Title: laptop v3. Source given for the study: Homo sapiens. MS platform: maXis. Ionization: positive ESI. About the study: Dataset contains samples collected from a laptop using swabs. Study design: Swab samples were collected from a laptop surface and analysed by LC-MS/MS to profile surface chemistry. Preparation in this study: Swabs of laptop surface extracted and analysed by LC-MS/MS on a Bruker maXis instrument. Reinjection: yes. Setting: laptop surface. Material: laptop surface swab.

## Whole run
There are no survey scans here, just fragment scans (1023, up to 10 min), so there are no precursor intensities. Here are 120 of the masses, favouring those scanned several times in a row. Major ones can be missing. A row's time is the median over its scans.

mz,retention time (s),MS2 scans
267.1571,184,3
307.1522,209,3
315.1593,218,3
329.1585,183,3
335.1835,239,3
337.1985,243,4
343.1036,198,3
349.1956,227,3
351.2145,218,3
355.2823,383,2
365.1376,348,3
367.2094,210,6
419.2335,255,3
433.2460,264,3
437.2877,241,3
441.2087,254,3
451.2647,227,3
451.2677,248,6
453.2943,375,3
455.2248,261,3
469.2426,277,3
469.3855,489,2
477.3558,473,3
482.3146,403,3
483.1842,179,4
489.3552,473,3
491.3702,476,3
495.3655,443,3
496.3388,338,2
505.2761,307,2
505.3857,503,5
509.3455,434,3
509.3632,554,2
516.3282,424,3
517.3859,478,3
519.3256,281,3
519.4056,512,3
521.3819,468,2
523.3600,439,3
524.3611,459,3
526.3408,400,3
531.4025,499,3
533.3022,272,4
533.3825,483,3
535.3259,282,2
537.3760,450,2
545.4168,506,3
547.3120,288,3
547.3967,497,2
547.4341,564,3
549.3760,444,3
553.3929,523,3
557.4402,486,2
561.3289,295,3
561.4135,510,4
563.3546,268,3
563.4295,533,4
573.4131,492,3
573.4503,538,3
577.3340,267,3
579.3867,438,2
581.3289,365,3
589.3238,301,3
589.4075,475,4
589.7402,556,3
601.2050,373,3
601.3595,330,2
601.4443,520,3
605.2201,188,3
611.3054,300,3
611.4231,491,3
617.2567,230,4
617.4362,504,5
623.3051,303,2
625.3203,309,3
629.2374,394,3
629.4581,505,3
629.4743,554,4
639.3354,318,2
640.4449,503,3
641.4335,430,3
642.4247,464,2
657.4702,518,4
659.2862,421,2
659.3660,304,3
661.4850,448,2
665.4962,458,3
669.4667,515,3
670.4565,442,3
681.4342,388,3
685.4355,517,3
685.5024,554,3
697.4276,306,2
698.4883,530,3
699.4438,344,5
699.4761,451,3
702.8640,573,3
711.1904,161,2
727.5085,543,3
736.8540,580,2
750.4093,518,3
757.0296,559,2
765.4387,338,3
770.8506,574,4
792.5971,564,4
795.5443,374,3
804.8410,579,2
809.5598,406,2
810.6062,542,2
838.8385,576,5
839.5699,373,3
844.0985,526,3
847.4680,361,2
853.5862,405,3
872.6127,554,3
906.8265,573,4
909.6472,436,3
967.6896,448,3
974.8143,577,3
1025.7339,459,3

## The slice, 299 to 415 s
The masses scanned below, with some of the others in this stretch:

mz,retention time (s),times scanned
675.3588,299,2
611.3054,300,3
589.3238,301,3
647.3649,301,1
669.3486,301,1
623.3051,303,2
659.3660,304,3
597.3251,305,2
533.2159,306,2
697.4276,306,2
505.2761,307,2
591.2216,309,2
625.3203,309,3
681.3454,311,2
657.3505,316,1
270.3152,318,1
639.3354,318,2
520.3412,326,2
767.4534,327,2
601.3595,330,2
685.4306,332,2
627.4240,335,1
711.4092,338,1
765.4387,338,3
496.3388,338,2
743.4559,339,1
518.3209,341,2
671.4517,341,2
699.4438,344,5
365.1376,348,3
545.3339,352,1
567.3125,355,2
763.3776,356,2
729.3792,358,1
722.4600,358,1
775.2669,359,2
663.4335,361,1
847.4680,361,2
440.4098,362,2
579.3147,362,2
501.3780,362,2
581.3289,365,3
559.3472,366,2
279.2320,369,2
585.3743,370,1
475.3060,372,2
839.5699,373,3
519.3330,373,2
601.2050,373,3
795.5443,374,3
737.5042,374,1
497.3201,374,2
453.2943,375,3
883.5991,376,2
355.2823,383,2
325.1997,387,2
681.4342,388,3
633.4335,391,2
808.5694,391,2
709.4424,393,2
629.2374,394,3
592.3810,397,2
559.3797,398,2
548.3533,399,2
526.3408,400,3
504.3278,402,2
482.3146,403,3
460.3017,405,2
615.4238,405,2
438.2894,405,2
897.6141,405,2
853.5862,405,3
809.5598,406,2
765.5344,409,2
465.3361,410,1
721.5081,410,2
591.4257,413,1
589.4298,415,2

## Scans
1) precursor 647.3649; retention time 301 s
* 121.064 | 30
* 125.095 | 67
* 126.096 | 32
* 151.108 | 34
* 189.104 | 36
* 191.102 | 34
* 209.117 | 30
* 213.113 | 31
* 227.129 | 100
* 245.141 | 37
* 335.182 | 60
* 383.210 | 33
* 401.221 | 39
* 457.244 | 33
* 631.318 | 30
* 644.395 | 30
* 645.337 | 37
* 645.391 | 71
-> Unknown.

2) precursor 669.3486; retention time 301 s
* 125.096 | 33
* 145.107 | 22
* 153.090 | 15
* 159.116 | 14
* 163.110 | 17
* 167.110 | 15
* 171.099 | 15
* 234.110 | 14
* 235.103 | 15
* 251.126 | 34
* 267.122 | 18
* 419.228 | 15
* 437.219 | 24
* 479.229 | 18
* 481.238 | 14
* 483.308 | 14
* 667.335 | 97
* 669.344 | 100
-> C37H43F2N8O2+ fits the precursor's mass; [M+H]+ of C37H42F2N8O2. Structure not assigned.
Peak assignments:
m/z 125.096 C8H13O+
m/z 159.116 C12H15+
m/z 167.110 C5H13F2N4+
m/z 267.122 C13H13N7+•
m/z 669.344 precursor

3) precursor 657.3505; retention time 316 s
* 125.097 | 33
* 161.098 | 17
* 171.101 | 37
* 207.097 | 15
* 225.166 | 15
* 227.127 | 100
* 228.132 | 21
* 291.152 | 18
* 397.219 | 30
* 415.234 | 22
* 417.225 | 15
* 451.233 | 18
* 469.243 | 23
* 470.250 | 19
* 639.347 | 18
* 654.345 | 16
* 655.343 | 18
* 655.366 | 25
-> Fragments with one fitting formula: 125.097 C8H13O+.

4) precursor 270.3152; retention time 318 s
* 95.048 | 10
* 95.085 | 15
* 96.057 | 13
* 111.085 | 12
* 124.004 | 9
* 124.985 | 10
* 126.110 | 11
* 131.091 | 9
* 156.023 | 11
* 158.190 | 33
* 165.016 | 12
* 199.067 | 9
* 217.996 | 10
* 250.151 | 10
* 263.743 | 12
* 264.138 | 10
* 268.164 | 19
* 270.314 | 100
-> Ion formula C18H40N+; adduct and structure open.

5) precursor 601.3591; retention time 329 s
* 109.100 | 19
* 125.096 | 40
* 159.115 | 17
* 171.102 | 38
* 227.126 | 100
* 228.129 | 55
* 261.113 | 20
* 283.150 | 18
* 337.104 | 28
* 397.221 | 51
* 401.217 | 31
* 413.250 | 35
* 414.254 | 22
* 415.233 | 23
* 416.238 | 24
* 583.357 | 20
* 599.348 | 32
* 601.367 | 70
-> Unassigned.

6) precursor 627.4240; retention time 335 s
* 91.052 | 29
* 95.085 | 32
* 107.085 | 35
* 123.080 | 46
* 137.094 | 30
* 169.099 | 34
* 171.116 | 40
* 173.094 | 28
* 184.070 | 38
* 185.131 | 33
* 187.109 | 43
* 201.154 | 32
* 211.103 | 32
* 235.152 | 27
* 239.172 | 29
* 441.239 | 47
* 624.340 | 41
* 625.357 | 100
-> Fragments with one fitting formula: 107.085 C8H11+, 95.085 C7H11+.

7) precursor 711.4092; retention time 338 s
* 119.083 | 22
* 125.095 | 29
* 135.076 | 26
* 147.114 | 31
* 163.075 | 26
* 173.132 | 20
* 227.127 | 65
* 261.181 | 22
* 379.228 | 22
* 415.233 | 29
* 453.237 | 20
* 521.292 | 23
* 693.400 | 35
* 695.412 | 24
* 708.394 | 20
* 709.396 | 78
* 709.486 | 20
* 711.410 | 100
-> Losses from the precursor: H2O to 693.400. Fragments with one fitting formula: 173.132 C13H17+.

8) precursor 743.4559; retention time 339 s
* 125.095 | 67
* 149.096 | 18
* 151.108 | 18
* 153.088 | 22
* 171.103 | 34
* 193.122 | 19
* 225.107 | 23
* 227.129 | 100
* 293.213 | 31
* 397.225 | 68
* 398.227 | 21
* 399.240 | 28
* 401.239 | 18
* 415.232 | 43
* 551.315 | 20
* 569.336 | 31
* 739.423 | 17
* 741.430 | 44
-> Unassigned.

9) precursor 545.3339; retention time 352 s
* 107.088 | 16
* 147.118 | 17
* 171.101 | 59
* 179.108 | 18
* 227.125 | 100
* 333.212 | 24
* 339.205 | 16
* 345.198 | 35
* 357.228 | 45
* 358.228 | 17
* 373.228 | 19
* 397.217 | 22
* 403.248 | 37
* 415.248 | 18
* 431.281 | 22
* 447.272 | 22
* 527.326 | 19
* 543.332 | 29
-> Unassigned.

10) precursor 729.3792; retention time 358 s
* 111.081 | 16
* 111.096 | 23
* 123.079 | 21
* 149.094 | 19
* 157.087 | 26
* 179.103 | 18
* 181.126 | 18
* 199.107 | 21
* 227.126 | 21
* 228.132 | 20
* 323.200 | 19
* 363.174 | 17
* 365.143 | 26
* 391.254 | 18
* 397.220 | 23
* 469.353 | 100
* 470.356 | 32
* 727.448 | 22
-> Fragments with one fitting formula: 111.081 C7H11O+.

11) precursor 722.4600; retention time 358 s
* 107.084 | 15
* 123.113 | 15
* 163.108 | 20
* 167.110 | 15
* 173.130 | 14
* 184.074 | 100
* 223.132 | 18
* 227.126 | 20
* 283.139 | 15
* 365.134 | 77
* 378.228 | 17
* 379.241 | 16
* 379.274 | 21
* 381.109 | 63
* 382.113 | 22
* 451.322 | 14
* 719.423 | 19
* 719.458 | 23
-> Fragments with one fitting formula: 163.108 C6H15N2O3+.

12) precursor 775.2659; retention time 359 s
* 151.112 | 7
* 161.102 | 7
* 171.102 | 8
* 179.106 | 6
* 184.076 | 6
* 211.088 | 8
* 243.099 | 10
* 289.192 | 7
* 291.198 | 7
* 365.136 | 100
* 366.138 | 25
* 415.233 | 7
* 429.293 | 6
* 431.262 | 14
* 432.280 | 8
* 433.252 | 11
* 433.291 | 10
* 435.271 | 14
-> Fragments with one fitting formula: 171.102 C9H15O3+.

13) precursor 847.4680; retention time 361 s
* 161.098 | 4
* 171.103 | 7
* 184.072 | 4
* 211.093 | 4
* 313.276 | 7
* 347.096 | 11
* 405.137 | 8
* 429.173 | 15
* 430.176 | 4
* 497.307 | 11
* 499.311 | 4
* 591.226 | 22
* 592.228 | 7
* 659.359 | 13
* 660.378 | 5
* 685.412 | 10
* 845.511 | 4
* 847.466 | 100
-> Losses from the precursor: C6H10O5 to 685.412.

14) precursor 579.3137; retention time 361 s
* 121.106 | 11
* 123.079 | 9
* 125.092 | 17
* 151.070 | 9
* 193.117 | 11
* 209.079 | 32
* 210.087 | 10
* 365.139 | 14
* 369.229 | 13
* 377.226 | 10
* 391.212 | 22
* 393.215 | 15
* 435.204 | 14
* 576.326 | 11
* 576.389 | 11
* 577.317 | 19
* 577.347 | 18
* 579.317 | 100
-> Unknown.

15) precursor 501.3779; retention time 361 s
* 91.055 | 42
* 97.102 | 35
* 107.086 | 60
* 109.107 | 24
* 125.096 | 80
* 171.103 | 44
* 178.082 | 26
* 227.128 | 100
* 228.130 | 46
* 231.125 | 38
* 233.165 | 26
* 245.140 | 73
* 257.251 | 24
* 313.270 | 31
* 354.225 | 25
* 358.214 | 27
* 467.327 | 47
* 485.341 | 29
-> Fragments with one fitting formula: 125.096 C8H13O+, 107.086 C8H11+, 91.055 C7H7+. Possible markers: 91.055 (benzyl or tropylium).

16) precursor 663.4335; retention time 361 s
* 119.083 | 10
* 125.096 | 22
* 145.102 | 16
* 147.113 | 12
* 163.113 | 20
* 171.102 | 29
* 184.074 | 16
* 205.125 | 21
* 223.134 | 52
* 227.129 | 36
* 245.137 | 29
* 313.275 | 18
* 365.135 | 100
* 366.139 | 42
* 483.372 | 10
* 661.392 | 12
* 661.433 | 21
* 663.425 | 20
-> Losses from the precursor: C6H12O6 to 483.372. Fragments with one fitting formula: 163.113 C11H15O+.

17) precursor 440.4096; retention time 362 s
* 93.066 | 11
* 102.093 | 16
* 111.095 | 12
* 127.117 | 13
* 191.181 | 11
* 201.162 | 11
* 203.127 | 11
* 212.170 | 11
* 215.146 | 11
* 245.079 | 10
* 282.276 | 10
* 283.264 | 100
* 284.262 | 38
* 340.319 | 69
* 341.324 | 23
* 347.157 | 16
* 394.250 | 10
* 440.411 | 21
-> Best ion formula, uncertain: C27H54NO3+.

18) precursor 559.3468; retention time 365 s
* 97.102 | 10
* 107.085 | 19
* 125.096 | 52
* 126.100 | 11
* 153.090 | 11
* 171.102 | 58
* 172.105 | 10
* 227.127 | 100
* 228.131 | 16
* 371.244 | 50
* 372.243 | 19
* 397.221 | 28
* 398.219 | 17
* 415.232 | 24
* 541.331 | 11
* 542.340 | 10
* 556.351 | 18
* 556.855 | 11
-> Best ion formula, uncertain: C29H51O10+.
Peak assignments:
m/z 97.102 C7H13+
m/z 107.085 C8H11+
m/z 125.096 C8H13O+
m/z 153.090 C9H13O2+
m/z 171.102 C9H15O3+
m/z 227.127 C12H19O4+
m/z 371.244 C20H35O6+
m/z 397.221 C21H33O7+
m/z 415.232 C21H35O8+

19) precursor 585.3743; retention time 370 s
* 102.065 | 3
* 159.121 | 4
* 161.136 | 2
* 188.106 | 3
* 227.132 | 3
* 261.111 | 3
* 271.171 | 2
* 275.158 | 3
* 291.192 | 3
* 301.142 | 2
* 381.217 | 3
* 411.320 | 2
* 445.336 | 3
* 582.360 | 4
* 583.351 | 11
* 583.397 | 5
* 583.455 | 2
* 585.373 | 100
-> Fragments with one fitting formula: 102.065 C3H8N3O+.

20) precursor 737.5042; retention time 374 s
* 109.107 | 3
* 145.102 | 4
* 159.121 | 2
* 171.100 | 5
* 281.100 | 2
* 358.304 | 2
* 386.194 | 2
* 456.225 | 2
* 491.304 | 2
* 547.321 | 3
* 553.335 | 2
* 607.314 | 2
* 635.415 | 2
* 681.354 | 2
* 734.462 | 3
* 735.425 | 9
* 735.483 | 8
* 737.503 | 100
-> Fragments with one fitting formula: 145.102 C11H13+.

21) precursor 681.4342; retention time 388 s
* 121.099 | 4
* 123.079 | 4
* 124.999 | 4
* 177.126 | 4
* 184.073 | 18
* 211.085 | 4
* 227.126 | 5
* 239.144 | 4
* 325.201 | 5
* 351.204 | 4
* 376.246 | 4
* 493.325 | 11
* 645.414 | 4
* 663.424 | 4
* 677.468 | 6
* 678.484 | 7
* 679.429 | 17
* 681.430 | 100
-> Losses from the precursor: H2O to 663.424, 2 H2O to 645.414.

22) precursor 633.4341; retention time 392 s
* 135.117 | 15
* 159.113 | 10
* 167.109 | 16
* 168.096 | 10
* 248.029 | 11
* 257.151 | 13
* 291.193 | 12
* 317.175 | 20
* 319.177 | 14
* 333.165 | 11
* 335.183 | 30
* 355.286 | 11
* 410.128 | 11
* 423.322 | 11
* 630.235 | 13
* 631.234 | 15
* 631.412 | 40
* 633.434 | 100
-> Fragments with one fitting formula: 135.117 C10H15+.

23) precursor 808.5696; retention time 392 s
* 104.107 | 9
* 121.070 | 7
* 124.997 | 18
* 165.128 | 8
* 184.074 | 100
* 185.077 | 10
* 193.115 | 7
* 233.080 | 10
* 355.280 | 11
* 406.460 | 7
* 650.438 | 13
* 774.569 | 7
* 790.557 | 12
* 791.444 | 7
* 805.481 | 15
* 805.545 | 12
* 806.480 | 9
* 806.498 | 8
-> C42H83NO11P+; most likely C42H82NO11P as [M+H]+. No structure assigned.
Peak assignments:
m/z 104.107 C5H14NO+
m/z 165.128 C11H17O+
m/z 184.074 C5H15NO4P+
m/z 650.438 C33H65NO9P+
m/z 790.557 C42H81NO10P+ loss of H2O
Candidates, with the chance of each:
CCCCCCCCCCCCCCCC(=O)OCC(COP(=O)([O-])OCC[N+](C)(C)C)OC(=O)CCCCCCCC1OOC(CCCCCCCC)O1 as [M+H]+: 0.45
CCCCCCCCCCCCCCCC(=O)OCC(COP(=O)(O)OCC[N+](C)(C)C)OC(=O)CCCCCCCC1OOOC1CCCCCCCC as [M]+: 0.05
something else: 0.50

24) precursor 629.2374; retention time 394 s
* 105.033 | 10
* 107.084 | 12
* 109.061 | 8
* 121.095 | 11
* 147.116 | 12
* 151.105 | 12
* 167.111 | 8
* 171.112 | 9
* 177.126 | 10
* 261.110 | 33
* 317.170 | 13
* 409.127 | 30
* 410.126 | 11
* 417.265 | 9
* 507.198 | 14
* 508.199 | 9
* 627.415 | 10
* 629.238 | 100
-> Fragments with one fitting formula: 147.116 C11H15+.

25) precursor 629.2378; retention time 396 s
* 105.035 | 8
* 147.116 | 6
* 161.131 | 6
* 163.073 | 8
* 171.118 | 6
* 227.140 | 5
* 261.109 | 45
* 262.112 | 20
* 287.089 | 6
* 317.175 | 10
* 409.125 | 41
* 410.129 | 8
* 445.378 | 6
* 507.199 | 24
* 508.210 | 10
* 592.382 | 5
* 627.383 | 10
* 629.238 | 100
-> Unassigned.

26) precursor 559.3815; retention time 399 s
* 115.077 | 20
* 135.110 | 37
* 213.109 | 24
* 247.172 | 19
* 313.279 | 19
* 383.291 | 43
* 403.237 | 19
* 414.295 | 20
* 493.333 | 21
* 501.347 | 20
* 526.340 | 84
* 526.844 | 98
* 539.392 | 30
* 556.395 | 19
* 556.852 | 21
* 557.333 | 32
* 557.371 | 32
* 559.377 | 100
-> Not annotated.

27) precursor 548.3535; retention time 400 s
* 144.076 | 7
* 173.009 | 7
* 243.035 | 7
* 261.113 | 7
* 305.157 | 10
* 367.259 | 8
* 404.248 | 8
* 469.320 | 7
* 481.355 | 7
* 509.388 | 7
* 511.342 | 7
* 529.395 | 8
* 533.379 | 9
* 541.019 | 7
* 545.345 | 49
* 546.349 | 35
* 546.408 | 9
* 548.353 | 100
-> Fragments with one fitting formula: 144.076 C5H10N3O2+.

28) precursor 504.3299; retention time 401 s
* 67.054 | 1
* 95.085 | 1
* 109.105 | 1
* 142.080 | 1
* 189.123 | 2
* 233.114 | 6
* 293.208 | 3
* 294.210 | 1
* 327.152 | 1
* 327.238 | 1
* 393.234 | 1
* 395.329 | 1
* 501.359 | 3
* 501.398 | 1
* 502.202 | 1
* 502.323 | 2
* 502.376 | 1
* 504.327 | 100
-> Fragments with one fitting formula: 95.085 C7H11+, 67.054 C5H7+.

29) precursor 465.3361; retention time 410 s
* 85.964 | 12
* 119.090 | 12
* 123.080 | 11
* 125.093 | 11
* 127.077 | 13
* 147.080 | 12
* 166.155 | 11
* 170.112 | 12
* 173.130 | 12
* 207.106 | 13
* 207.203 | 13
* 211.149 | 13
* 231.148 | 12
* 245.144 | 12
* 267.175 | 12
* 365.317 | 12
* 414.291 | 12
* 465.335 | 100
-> Best ion formula, uncertain: C31H45O3+. Some main peaks are unassigned, so the spectrum may be mixed.

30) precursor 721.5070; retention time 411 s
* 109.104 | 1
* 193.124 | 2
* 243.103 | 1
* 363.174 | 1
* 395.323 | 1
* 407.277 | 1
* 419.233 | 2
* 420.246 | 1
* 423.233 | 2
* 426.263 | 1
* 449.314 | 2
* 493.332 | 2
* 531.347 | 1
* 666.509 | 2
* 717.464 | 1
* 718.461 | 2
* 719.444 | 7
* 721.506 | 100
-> Not annotated.

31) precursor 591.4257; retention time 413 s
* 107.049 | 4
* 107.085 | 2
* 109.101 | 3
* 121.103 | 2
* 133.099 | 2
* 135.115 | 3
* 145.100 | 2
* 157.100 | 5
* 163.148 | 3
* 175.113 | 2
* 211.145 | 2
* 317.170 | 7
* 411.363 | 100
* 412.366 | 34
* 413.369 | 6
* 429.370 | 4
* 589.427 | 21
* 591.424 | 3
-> C35H59O7+; most likely C35H58O7 as [M+H]+. No structure assigned.
Peak assignments:
m/z 157.100 C12H13+
m/z 411.363 C29H47O+
m/z 591.424 precursor
Candidates for C35H58O7 [M+H]+, with the chance of each:
CCC(CCC(C)C1CCC2C3C(=O)C=C4CC(OC5OC(CO)C(O)C(O)C5O)CCC4(C)C3CCC12C)C(C)C: 0.47
something else: 0.53

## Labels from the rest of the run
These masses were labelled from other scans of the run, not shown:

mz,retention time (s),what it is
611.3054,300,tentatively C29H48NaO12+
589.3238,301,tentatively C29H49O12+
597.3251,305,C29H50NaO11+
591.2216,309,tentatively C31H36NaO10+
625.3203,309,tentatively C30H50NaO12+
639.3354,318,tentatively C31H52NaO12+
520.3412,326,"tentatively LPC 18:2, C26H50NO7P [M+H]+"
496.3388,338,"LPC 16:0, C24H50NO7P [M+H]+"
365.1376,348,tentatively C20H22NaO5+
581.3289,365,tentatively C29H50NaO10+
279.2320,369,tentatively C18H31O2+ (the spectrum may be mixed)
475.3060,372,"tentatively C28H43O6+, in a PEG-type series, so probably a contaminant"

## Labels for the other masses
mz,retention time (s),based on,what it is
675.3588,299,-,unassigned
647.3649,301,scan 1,unassigned
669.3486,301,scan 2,probably C37H42F2N8O2 [M+H]+
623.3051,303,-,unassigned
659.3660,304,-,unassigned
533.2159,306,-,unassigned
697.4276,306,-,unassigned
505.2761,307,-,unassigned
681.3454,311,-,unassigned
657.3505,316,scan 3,unassigned
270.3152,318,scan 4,probably C18H40N+
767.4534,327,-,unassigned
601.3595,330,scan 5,unassigned
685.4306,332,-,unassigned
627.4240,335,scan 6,unassigned
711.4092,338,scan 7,unassigned
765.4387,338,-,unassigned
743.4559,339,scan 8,unassigned
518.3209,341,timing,probably [M+Na]+ of the molecule that gives 496.3388 (LPC 16:0)
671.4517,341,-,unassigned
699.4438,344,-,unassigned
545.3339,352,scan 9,unassigned
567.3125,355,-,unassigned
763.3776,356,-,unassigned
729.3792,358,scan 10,unassigned
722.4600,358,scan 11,unassigned
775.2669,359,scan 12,unassigned
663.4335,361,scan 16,unassigned
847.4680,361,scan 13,unassigned
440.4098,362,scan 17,tentatively C27H54NO3+
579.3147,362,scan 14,unassigned
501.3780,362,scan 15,unassigned
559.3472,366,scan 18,tentatively C29H51O10+
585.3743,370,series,"likely an ethoxylated polymer, in a series 44.026 Da apart in neutral mass"
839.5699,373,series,"likely an ethoxylated polymer, in a series 44.026 Da apart in neutral mass"
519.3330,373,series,"likely an ethoxylated polymer, in a series 44.026 Da apart in neutral mass"
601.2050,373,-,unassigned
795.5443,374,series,"likely an ethoxylated polymer, in a series 44.026 Da apart in neutral mass"
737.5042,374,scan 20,unassigned
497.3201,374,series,"likely an ethoxylated polymer, in a series 44.026 Da apart in neutral mass"
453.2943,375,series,"likely an ethoxylated polymer, in a series 44.026 Da apart in neutral mass"
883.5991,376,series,"likely an ethoxylated polymer, in a series 44.026 Da apart in neutral mass"
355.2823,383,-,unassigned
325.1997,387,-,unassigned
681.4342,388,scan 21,unassigned
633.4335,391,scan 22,unassigned
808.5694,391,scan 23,probably C42H82NO11P [M+H]+
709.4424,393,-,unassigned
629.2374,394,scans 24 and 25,unassigned
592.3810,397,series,"likely an ethoxylated polymer, in a series 44.026 Da apart in neutral mass"
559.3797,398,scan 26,unassigned
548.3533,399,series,"likely an ethoxylated polymer, in a series 44.026 Da apart in neutral mass"
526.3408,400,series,"likely an ethoxylated polymer, in a series 44.026 Da apart in neutral mass"
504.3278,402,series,"likely an ethoxylated polymer, in a series 44.026 Da apart in neutral mass"
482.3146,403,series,"likely an ethoxylated polymer, in a series 44.026 Da apart in neutral mass"
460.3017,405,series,"likely an ethoxylated polymer, in a series 44.026 Da apart in neutral mass"
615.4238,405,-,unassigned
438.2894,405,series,"likely an ethoxylated polymer, in a series 44.026 Da apart in neutral mass"
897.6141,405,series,"likely an ethoxylated polymer, in a series 44.026 Da apart in neutral mass"
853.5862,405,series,"likely an ethoxylated polymer, in a series 44.026 Da apart in neutral mass"
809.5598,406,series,"likely an ethoxylated polymer, in a series 44.026 Da apart in neutral mass"
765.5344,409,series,"likely an ethoxylated polymer, in a series 44.026 Da apart in neutral mass"
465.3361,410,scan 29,tentatively C31H45O3+ (the spectrum may be mixed)
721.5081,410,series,"likely an ethoxylated polymer, in a series 44.026 Da apart in neutral mass"
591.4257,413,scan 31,probably C35H58O7 [M+H]+
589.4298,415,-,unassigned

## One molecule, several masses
- At 338 s, 2 masses probably come from one molecule, LPC 16:0 (C24H50NO7P): 496.3388 [M+H]+ and 518.3209 [M+Na]+.